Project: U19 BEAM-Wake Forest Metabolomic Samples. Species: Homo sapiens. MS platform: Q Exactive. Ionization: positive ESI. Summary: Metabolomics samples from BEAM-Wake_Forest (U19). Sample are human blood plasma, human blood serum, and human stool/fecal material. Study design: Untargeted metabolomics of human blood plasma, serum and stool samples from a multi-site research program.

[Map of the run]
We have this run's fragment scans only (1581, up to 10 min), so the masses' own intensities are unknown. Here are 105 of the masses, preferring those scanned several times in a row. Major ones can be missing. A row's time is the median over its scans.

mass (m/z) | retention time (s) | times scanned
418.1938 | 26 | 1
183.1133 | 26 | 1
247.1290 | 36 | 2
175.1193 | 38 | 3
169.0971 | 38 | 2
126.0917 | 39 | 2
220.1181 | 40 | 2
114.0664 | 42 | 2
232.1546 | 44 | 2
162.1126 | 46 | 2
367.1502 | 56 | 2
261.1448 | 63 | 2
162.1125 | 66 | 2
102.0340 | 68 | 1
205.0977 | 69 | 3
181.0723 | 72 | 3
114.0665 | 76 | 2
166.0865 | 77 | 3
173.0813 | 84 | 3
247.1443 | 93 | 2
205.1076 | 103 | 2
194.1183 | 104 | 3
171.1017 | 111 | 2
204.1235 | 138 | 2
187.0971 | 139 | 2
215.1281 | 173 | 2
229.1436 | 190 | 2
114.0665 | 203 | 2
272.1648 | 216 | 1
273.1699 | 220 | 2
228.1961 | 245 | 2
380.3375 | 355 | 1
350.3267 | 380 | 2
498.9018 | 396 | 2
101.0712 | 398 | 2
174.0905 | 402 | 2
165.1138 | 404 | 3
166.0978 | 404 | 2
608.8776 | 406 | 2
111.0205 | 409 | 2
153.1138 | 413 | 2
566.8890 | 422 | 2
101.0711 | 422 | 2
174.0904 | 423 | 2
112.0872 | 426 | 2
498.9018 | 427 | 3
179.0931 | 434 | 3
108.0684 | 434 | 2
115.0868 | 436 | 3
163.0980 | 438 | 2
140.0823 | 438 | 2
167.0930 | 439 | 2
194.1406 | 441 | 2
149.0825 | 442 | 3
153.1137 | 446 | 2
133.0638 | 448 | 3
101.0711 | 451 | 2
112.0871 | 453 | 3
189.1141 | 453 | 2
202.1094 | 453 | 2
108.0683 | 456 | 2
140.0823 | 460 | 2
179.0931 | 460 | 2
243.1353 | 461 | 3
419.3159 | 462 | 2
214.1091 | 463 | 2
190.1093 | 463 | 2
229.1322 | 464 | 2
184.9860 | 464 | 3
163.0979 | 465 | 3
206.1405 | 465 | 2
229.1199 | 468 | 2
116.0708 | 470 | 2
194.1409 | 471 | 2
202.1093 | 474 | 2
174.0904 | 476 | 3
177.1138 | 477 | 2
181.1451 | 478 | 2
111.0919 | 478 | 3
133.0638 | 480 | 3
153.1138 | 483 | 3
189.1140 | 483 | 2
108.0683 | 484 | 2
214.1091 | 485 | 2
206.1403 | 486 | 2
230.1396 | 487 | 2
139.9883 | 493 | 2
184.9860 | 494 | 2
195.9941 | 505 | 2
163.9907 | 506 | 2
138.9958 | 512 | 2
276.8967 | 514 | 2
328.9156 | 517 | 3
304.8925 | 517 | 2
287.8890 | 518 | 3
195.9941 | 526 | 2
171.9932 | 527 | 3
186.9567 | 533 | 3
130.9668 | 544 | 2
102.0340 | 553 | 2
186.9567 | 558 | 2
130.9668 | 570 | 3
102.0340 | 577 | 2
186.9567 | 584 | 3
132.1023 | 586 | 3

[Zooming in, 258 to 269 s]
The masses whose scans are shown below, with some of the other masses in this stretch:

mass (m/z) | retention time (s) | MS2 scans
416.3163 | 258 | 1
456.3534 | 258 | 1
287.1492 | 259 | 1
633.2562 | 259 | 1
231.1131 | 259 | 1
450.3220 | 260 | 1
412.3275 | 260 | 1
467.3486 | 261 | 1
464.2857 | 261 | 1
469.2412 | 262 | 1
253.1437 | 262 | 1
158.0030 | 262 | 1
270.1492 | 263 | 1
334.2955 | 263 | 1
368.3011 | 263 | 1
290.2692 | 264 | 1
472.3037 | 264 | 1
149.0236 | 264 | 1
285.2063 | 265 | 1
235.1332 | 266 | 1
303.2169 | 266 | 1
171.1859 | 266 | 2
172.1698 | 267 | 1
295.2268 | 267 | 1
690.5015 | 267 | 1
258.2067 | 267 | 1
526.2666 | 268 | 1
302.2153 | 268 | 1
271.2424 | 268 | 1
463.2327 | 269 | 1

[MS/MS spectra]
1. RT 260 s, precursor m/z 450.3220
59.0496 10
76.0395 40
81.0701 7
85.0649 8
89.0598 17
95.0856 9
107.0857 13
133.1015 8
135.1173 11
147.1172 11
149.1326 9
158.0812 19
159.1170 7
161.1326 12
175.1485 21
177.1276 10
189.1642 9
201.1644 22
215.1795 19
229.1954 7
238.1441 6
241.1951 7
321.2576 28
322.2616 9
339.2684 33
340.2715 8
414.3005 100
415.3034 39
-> [M+H]+ of C26H43NO5: Glycoursodeoxycholic acid, CC(CCC(=O)NCC(=O)O)C1CCC2C3C(O)CC4CC(O)CCC4(C)C3CCC12C, or an isomer much like it. Confidence 0.99. Class: Steroids and steroid derivatives.
Fragment ions: m/z 59.0496 C3H7O+; m/z 76.0395 C2H6NO2+; m/z 81.0701 C6H9+; m/z 85.0649 C5H9O+; m/z 95.0856 C7H11+; m/z 107.0857 C8H11+; m/z 133.1015 C10H13+; m/z 135.1173 C10H15+; m/z 147.1172 C11H15+; m/z 149.1326 C11H17+; m/z 158.0812 C7H12NO3+; m/z 159.1170 C12H15+; m/z 161.1326 C12H17+; m/z 175.1485 C13H19+; m/z 177.1276 C12H17O+; m/z 189.1642 C14H21+; m/z 201.1644 C15H21+; m/z 215.1795 C16H23+; m/z 229.1954 C17H25+; m/z 238.1441 C13H20NO3+; m/z 241.1951 C18H25+; m/z 321.2576 C24H33+; m/z 339.2684 C24H35O+; m/z 414.3005 C26H40NO3+ (loss of 2 H2O)
Chance of each structure for C26H43NO5 [M+H]+: Glycoursodeoxycholic acid, CC(CCC(=O)NCC(=O)O)C1CCC2C3C(O)CC4CC(O)CCC4(C)C3CCC12C: 40%; glycodeoxycholic acid, CC(CCC(=O)NCC(=O)O)C1CCC2C3CCC4CC(O)CCC4(C)C3CC(O)C12C: 6%; Glycohyodeoxycholic acid, CC(CCC(=O)NCC(=O)O)C1CCC2C3CC(O)C4CC(O)CCC4(C)C3CCC12C: 5%; something else: 49%

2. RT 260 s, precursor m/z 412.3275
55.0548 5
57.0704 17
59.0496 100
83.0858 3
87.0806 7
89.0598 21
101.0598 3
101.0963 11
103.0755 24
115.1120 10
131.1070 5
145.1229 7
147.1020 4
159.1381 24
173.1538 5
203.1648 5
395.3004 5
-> C20H46NO7+; most likely C20H42O7 as [M+NH4]+. No structure assigned. Confidence 0.96. Class: Organooxygen compounds.
Fragment ions: m/z 55.0548 C4H7+; m/z 57.0704 C4H9+; m/z 59.0496 C3H7O+; m/z 87.0806 C5H11O+; m/z 89.0598 C4H9O2+; m/z 101.0963 C6H13O+; m/z 103.0755 C5H11O2+; m/z 115.1120 C7H15O+; m/z 131.1070 C7H15O2+; m/z 145.1229 C8H17O2+; m/z 159.1381 C9H19O2+; m/z 173.1538 C10H21O2+; m/z 203.1648 C11H23O3+; m/z 395.3004 C20H43O7+ (loss of NH3)

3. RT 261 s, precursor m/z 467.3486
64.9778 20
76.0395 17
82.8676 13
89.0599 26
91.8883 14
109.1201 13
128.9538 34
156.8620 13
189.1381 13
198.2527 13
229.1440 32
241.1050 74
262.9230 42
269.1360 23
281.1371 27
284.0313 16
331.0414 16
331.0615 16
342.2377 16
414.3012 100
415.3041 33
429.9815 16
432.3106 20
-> Tentatively glycodeoxycholic acid, CC(CCC(=O)NCC(=O)O)C1CCC2C3CCC4CC(O)CCC4(C)C3CC(O)C12C or a related isomer (C26H43NO5, [M+NH4]+).

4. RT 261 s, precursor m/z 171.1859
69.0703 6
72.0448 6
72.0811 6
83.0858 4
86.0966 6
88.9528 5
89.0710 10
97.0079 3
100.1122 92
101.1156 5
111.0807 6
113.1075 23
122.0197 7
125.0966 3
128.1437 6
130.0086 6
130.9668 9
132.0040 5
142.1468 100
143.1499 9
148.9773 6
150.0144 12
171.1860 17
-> C10H23N2+; most likely C10H22N2 as [M+H]+. No structure assigned. Confidence 0.87.
Fragment ions: m/z 69.0703 C5H9+; m/z 72.0811 C4H10N+ (loss of C6H13N); m/z 83.0858 C6H11+ (loss of C4H12N2); m/z 86.0966 C5H12N+ (loss of C5H11N); m/z 100.1122 C6H14N+ (loss of C4H9N); m/z 113.1075 C6H13N2+ (loss of C4H10); m/z 128.1437 C8H18N+ (loss of C2H5N); m/z 171.1860 C10H23N2+ precursor
Chance of each structure for C10H22N2 [M+H]+: N,N,N',N'-tetraethylethene-1,2-diamine, CCN(C=CN(CC)CC)CC: 17%; something else: 83%

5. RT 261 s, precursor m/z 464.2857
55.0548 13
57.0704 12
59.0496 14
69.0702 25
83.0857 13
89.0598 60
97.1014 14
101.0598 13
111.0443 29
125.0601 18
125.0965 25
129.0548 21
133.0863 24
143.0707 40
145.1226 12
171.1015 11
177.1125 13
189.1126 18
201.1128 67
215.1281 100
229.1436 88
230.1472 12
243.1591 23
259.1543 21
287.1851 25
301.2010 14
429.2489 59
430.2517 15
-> C22H42NO9+; most likely C22H38O9 as [M+NH4]+. No structure assigned. Confidence 0.92.
Fragment ions: m/z 55.0548 C4H7+; m/z 57.0704 C4H9+; m/z 59.0496 C3H7O+; m/z 69.0702 C5H9+; m/z 83.0857 C6H11+; m/z 89.0598 C4H9O2+; m/z 97.1014 C7H13+; m/z 101.0598 C5H9O2+; m/z 111.0443 C6H7O2+; m/z 125.0601 C7H9O2+; m/z 125.0965 C8H13O+; m/z 129.0548 C6H9O3+; m/z 133.0863 C6H13O3+; m/z 143.0707 C7H11O3+; m/z 145.1226 C8H17O2+; m/z 171.1015 C9H15O3+; m/z 177.1125 C8H17O4+; m/z 189.1126 C9H17O4+; m/z 201.1128 C10H17O4+; m/z 215.1281 C11H19O4+; m/z 229.1436 C12H21O4+; m/z 243.1591 C13H23O4+; m/z 259.1543 C13H23O5+; m/z 287.1851 C15H27O5+; m/z 301.2010 C16H29O5+; m/z 429.2489 C22H37O8+ (loss of H2O + NH3)

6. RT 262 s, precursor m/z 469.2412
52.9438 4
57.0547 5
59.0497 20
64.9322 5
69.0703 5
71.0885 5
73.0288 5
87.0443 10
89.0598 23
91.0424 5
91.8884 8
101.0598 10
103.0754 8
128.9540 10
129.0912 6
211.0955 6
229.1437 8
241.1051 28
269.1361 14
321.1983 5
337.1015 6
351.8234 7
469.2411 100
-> Appears at about the same time as scan 5, and together they fit one molecule, C22H38O9, as [M+NH4]+ there and [M+Na]+ here. The ion is then C22H38NaO9+.
Fragment ions: m/z 59.0497 C3H7O+; m/z 69.0703 C5H9+; m/z 73.0288 C3H5O2+; m/z 87.0443 C4H7O2+; m/z 89.0598 C4H9O2+; m/z 101.0598 C5H9O2+; m/z 103.0754 C5H11O2+; m/z 129.0912 C7H13O2+; m/z 229.1437 C12H21O4+; m/z 241.1051 C10H18NaO5+; m/z 269.1361 C12H22NaO5+; m/z 469.2411 C22H38NaO9+ precursor

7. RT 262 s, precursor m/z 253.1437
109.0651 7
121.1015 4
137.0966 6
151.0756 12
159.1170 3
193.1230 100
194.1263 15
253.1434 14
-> The ion is C14H21O4+. Confidence 0.99.
Fragment ions: m/z 109.0651 C7H9O+; m/z 137.0966 C9H13O+; m/z 151.0756 C9H11O2+; m/z 193.1230 C12H17O2+ (loss of C2H4O2); m/z 253.1434 C14H21O4+ precursor

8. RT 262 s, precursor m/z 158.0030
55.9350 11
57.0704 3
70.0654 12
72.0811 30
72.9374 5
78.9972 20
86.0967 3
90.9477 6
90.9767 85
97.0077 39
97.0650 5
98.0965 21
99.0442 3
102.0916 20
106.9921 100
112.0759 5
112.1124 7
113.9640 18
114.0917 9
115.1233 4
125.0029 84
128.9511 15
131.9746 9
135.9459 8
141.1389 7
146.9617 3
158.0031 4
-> No confident formula. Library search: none.

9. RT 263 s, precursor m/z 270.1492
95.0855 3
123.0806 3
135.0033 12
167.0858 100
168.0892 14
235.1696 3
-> The ion is C17H20NO2+. Confidence 0.94.
Fragment ions: m/z 167.0858 C13H11+
Chance of each structure for C17H16O2 [M+NH4]+: benzhydryl 2-methylprop-2-enoate, C=C(C)C(=O)OC(c1ccccc1)c1ccccc1: 17%; benzhydryl cyclopropanecarboxylate, O=C(OC(c1ccccc1)c1ccccc1)C1CC1: 5%; (4-phenylphenyl)methyl 2-methylprop-2-enoate, C=C(C)C(=O)OCc1ccc(-c2ccccc2)cc1: 5%; benzhydryl (Z)-but-2-enoate, CC=CC(=O)OC(c1ccccc1)c1ccccc1: 5%; (4-phenylphenyl)methyl but-2-enoate, CC=CC(=O)OCc1ccc(-c2ccccc2)cc1: 4%; something else: 64%

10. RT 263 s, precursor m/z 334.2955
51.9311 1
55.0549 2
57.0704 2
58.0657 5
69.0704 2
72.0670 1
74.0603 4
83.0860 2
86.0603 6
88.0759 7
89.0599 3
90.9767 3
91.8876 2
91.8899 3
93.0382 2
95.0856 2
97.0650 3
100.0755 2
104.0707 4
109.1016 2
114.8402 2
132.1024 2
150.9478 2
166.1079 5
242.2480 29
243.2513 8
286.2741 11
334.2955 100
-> C18H40NO4+; most likely C18H40NO4 as [M]+. No structure assigned. Confidence 0.78.
Fragment ions: m/z 55.0549 C4H7+; m/z 57.0704 C4H9+; m/z 58.0657 C3H8N+; m/z 69.0704 C5H9+; m/z 74.0603 C3H8NO+; m/z 83.0860 C6H11+; m/z 86.0603 C4H8NO+; m/z 88.0759 C4H10NO+; m/z 95.0856 C7H11+; m/z 97.0650 C6H9O+; m/z 100.0755 C5H10NO+; m/z 104.0707 C4H10NO2+; m/z 109.1016 C8H13+; m/z 132.1024 C6H14NO2+; m/z 166.1079 C6H16NO4+; m/z 242.2480 C15H32NO+ (loss of C3H8O3); m/z 286.2741 C17H36NO2+ (loss of CH4O2); m/z 334.2955 C18H40NO4+ precursor
Chance of each structure for C18H40NO4 [M]+: CCCCCCCCCCCC[N+](CO)(CCO)CC(O)CO (in silico): 14%; something else: 86%

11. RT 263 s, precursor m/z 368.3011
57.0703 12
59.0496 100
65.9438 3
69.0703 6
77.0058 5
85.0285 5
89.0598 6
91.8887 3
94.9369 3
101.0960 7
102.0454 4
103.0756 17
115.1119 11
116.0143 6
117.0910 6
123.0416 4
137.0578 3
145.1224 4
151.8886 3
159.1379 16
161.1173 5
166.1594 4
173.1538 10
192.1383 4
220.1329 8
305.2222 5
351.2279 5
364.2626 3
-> C18H42NO6+; most likely C18H38O6 as [M+NH4]+. No structure assigned. Confidence 0.93. Class: Organooxygen compounds.
Fragment ions: m/z 57.0703 C4H9+; m/z 59.0496 C3H7O+; m/z 69.0703 C5H9+; m/z 85.0285 C4H5O2+; m/z 89.0598 C4H9O2+; m/z 101.0960 C6H13O+; m/z 103.0756 C5H11O2+; m/z 115.1119 C7H15O+; m/z 117.0910 C6H13O2+; m/z 159.1379 C9H19O2+; m/z 161.1173 C8H17O3+; m/z 166.1594 C11H20N+; m/z 173.1538 C10H21O2+; m/z 192.1383 C12H18NO+

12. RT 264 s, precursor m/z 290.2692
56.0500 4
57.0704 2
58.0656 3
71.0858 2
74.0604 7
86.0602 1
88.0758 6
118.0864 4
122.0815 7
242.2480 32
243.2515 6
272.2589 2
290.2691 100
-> The ion is C16H36NO3+. Confidence 0.99. Class: Organonitrogen compounds.
Fragment ions: m/z 56.0500 C3H6N+; m/z 57.0704 C4H9+; m/z 58.0656 C3H8N+; m/z 71.0858 C5H11+; m/z 74.0604 C3H8NO+; m/z 86.0602 C4H8NO+; m/z 88.0758 C4H10NO+; m/z 118.0864 C5H12NO2+; m/z 122.0815 C4H12NO3+; m/z 242.2480 C15H32NO+ (loss of CH4O2); m/z 272.2589 C16H34NO2+ (loss of H2O); m/z 290.2691 C16H36NO3+ precursor

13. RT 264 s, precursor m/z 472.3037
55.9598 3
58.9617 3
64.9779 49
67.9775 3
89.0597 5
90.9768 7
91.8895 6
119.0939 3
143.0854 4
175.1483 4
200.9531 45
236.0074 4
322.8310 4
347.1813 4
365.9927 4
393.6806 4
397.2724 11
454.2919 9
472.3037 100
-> Comes out with scan 1, and the two masses fit one molecule, C26H43NO5, as [M+H]+ there and [M+Na]+ here. That would make the ion C26H43NNaO5+.

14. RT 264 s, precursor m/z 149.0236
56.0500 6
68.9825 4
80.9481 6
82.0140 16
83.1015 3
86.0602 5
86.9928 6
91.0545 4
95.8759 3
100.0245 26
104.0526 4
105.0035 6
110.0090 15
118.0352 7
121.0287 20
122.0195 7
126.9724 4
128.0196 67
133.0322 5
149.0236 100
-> The ion is C8H5O3+. A better scan would help confirm this. Much of the strong signal is not assigned to this ion.

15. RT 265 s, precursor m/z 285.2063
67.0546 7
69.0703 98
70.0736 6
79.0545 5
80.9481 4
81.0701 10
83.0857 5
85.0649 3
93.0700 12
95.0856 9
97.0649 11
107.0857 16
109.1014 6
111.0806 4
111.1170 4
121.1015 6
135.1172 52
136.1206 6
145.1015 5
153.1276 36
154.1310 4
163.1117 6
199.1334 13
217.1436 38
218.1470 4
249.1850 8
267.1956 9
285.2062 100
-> The ion is C16H29O4+. Confidence 0.99.
Fragment ions: m/z 67.0546 C5H7+; m/z 69.0703 C5H9+; m/z 79.0545 C6H7+; m/z 81.0701 C6H9+; m/z 83.0857 C6H11+; m/z 93.0700 C7H9+; m/z 95.0856 C7H11+; m/z 97.0649 C6H9O+; m/z 107.0857 C8H11+; m/z 109.1014 C8H13+; m/z 121.1015 C9H13+; m/z 135.1172 C10H15+; m/z 145.1015 C11H13+; m/z 153.1276 C10H17O+; m/z 199.1334 C11H19O3+ (loss of C5H10O); m/z 217.1436 C11H21O4+ (loss of C5H8); m/z 249.1850 C16H25O2+ (loss of 2 H2O); m/z 267.1956 C16H27O3+ (loss of H2O); m/z 285.2062 C16H29O4+ precursor

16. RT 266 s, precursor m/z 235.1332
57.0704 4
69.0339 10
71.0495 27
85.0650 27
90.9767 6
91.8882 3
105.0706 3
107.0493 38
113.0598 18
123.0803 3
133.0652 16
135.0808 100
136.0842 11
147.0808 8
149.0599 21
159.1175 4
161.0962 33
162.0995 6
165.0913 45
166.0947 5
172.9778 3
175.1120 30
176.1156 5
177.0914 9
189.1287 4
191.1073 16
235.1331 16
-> The ion is C14H19O3+. Confidence 0.99.
Fragment ions: m/z 57.0704 C4H9+; m/z 69.0339 C4H5O+; m/z 71.0495 C4H7O+; m/z 85.0650 C5H9O+; m/z 107.0493 C7H7O+; m/z 113.0598 C6H9O2+; m/z 133.0652 C9H9O+; m/z 135.0808 C9H11O+; m/z 147.0808 C10H11O+ (loss of C4H8O2); m/z 149.0599 C9H9O2+ (loss of C5H10O); m/z 161.0962 C11H13O+ (loss of C3H6O2); m/z 165.0913 C10H13O2+ (loss of C4H6O); m/z 175.1120 C12H15O+ (loss of C2H4O2); m/z 177.0914 C11H13O2+ (loss of C3H6O); m/z 189.1287 C13H17O+ (loss of CH2O2); m/z 191.1073 C12H15O2+ (loss of C2H4O); m/z 235.1331 C14H19O3+ precursor

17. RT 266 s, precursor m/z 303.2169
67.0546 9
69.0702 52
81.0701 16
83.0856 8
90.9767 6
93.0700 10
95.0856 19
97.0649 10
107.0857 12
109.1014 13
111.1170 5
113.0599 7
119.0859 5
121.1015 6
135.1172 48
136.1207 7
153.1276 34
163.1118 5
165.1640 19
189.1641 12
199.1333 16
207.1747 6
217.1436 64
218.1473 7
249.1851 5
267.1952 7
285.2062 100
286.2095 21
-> C16H31O5+; most likely C16H30O5 as [M+H]+. No structure assigned. Confidence 0.98.
Fragment ions: m/z 67.0546 C5H7+; m/z 69.0702 C5H9+; m/z 81.0701 C6H9+; m/z 83.0856 C6H11+; m/z 93.0700 C7H9+; m/z 95.0856 C7H11+; m/z 97.0649 C6H9O+; m/z 107.0857 C8H11+; m/z 109.1014 C8H13+; m/z 111.1170 C8H15+; m/z 113.0599 C6H9O2+; m/z 119.0859 C9H11+; m/z 121.1015 C9H13+; m/z 135.1172 C10H15+; m/z 153.1276 C10H17O+; m/z 163.1118 C11H15O+; m/z 165.1640 C12H21+; m/z 189.1641 C14H21+; m/z 199.1333 C11H19O3+; m/z 207.1747 C14H23O+; m/z 217.1436 C11H21O4+ (loss of C5H10O); m/z 249.1851 C16H25O2+ (loss of 3 H2O); m/z 267.1952 C16H27O3+ (loss of 2 H2O); m/z 285.2062 C16H29O4+ (loss of H2O)
Chance of each structure for C16H30O5 [M+H]+: CC(C)(CO)COC(=O)CCCCCCCCCC(=O)O (in silico): 18%; something else: 82%

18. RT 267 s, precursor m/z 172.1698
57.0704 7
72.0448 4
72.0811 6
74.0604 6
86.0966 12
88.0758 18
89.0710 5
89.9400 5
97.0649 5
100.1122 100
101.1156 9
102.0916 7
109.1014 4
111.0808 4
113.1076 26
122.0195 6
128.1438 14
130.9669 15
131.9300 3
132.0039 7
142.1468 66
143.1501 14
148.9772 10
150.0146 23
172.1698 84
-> C10H22NO+; most likely C10H21NO as [M+H]+. No structure assigned. Confidence 0.92.
Fragment ions: m/z 57.0704 C4H9+; m/z 72.0811 C4H10N+; m/z 74.0604 C3H8NO+ (loss of C7H14); m/z 86.0966 C5H12N+ (loss of C5H10O); m/z 88.0758 C4H10NO+ (loss of C6H12); m/z 100.1122 C6H14N+ (loss of C4H8O); m/z 102.0916 C5H12NO+ (loss of C5H10); m/z 109.1014 C8H13+; m/z 128.1438 C8H18N+ (loss of C2H4O); m/z 172.1698 C10H22NO+ precursor
Chance of each structure for C10H21NO [M+H]+: N,N-Dimethyloctanamide, CCCCCCCC(=O)N(C)C: 8%; N-pentylpentanamide, CCCCCNC(=O)CCCC: 5%; Decanamide, CCCCCCCCCC(N)=O: 5%; something else: 82%

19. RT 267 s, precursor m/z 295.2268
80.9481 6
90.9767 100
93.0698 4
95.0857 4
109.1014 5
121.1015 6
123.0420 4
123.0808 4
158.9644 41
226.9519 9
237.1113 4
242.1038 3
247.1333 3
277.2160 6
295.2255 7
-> C18H31O3+; most likely C18H30O3 as [M+H]+. No structure assigned. Much of the strong signal is not assigned to this ion.

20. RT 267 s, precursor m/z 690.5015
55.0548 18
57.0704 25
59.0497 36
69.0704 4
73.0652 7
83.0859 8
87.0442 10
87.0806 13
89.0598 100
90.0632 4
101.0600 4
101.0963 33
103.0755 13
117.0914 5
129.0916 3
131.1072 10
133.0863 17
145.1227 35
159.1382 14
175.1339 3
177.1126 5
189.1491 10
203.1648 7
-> C33H72NO13+; most likely C33H68O13 as [M+NH4]+. No structure assigned. Confidence 0.98.
Fragment ions: m/z 55.0548 C4H7+; m/z 57.0704 C4H9+; m/z 59.0497 C3H7O+; m/z 73.0652 C4H9O+; m/z 83.0859 C6H11+; m/z 87.0442 C4H7O2+; m/z 87.0806 C5H11O+; m/z 89.0598 C4H9O2+; m/z 101.0600 C5H9O2+; m/z 101.0963 C6H13O+; m/z 103.0755 C5H11O2+; m/z 117.0914 C6H13O2+; m/z 131.1072 C7H15O2+; m/z 133.0863 C6H13O3+; m/z 145.1227 C8H17O2+; m/z 159.1382 C9H19O2+; m/z 177.1126 C8H17O4+; m/z 189.1491 C10H21O3+; m/z 203.1648 C11H23O3+

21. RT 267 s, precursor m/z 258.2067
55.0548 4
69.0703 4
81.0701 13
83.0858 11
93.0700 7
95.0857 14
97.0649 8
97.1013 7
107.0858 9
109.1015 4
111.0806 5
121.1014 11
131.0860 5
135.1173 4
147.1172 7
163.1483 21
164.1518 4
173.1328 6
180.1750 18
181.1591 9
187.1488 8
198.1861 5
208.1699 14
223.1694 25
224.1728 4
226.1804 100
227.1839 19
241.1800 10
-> The ion is C14H28NO3+. Confidence 1.00. Class: Fatty Acyls.
Fragment ions: m/z 55.0548 C4H7+; m/z 69.0703 C5H9+; m/z 81.0701 C6H9+; m/z 83.0858 C6H11+; m/z 93.0700 C7H9+; m/z 95.0857 C7H11+; m/z 97.0649 C6H9O+; m/z 97.1013 C7H13+; m/z 107.0858 C8H11+; m/z 109.1015 C8H13+; m/z 111.0806 C7H11O+; m/z 121.1014 C9H13+; m/z 131.0860 C10H11+; m/z 147.1172 C11H15+; m/z 163.1483 C12H19+; m/z 173.1328 C13H17+; m/z 180.1750 C12H22N+ (loss of C2H6O3); m/z 181.1591 C12H21O+ (loss of C2H7NO2); m/z 187.1488 C14H19+; m/z 198.1861 C12H24NO+ (loss of C2H4O2); m/z 208.1699 C13H22NO+; m/z 223.1694 C14H23O2+ (loss of H2O + NH3); m/z 226.1804 C13H24NO2+ (loss of CH4O); m/z 241.1800 C14H25O3+ (loss of NH3)

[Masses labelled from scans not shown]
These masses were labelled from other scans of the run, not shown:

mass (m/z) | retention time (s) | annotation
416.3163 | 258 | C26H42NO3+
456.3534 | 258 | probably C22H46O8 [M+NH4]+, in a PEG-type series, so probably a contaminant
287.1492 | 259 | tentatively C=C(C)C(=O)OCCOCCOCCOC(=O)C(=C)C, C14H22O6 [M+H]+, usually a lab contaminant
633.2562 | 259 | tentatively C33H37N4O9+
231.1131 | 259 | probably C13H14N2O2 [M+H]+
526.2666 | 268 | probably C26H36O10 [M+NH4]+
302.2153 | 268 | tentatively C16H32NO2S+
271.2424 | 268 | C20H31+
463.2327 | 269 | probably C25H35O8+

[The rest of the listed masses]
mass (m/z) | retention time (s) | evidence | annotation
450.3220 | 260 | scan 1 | Glycoursodeoxycholic acid or an isomer, C26H43NO5 [M+H]+
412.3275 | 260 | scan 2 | probably C20H42O7 [M+NH4]+, in a PEG-type series, so probably a contaminant
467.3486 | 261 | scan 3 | tentatively glycodeoxycholic acid or an isomer, C26H43NO5 [M+NH4]+
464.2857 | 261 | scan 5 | probably C22H38O9 [M+NH4]+
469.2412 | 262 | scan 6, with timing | probably [M+Na]+ of the molecule that gives 464.2857 (C22H38O9)
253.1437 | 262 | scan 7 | C14H21O4+
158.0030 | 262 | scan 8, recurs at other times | no label (perhaps background, or a peak's tail)
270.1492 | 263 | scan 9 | C17H20NO2+
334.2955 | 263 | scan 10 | probably C18H40NO4 [M]+
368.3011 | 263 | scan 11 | probably C18H38O6 [M+NH4]+, in a PEG-type series, so probably a contaminant
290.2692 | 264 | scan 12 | C16H36NO3+
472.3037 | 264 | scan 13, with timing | probably [M+Na]+ of the molecule that gives 450.3220 (Glycoursodeoxycholic acid or an isomer)
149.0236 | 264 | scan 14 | probably C8H5O3+ (the spectrum may be mixed)
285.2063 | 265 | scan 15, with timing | probably [M+H-H2O]+ of the molecule that gives 303.2169 (C16H30O5)
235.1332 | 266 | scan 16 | C14H19O3+
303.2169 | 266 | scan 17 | probably C16H30O5 [M+H]+
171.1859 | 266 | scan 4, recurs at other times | probably C10H22N2 [M+H]+ (perhaps background, or a peak's tail)
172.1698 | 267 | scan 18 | probably C10H21NO [M+H]+
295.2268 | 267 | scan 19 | probably C18H30O3 [M+H]+ (the spectrum may be mixed)
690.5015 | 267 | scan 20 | probably C33H68O13 [M+NH4]+
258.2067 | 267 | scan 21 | C14H28NO3+

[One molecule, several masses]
- At 260 s, 2 masses probably come from one molecule, Glycoursodeoxycholic acid or an isomer (C26H43NO5): 450.3220 [M+H]+ and 472.3037 [M+Na]+.
- At 261 s, 2 masses probably come from one molecule, C22H38O9: 464.2857 [M+NH4]+ and 469.2412 [M+Na]+.
- At 266 s, 2 masses probably come from one molecule, C16H30O5: 303.2169 [M+H]+ and 285.2063 [M+H-H2O]+.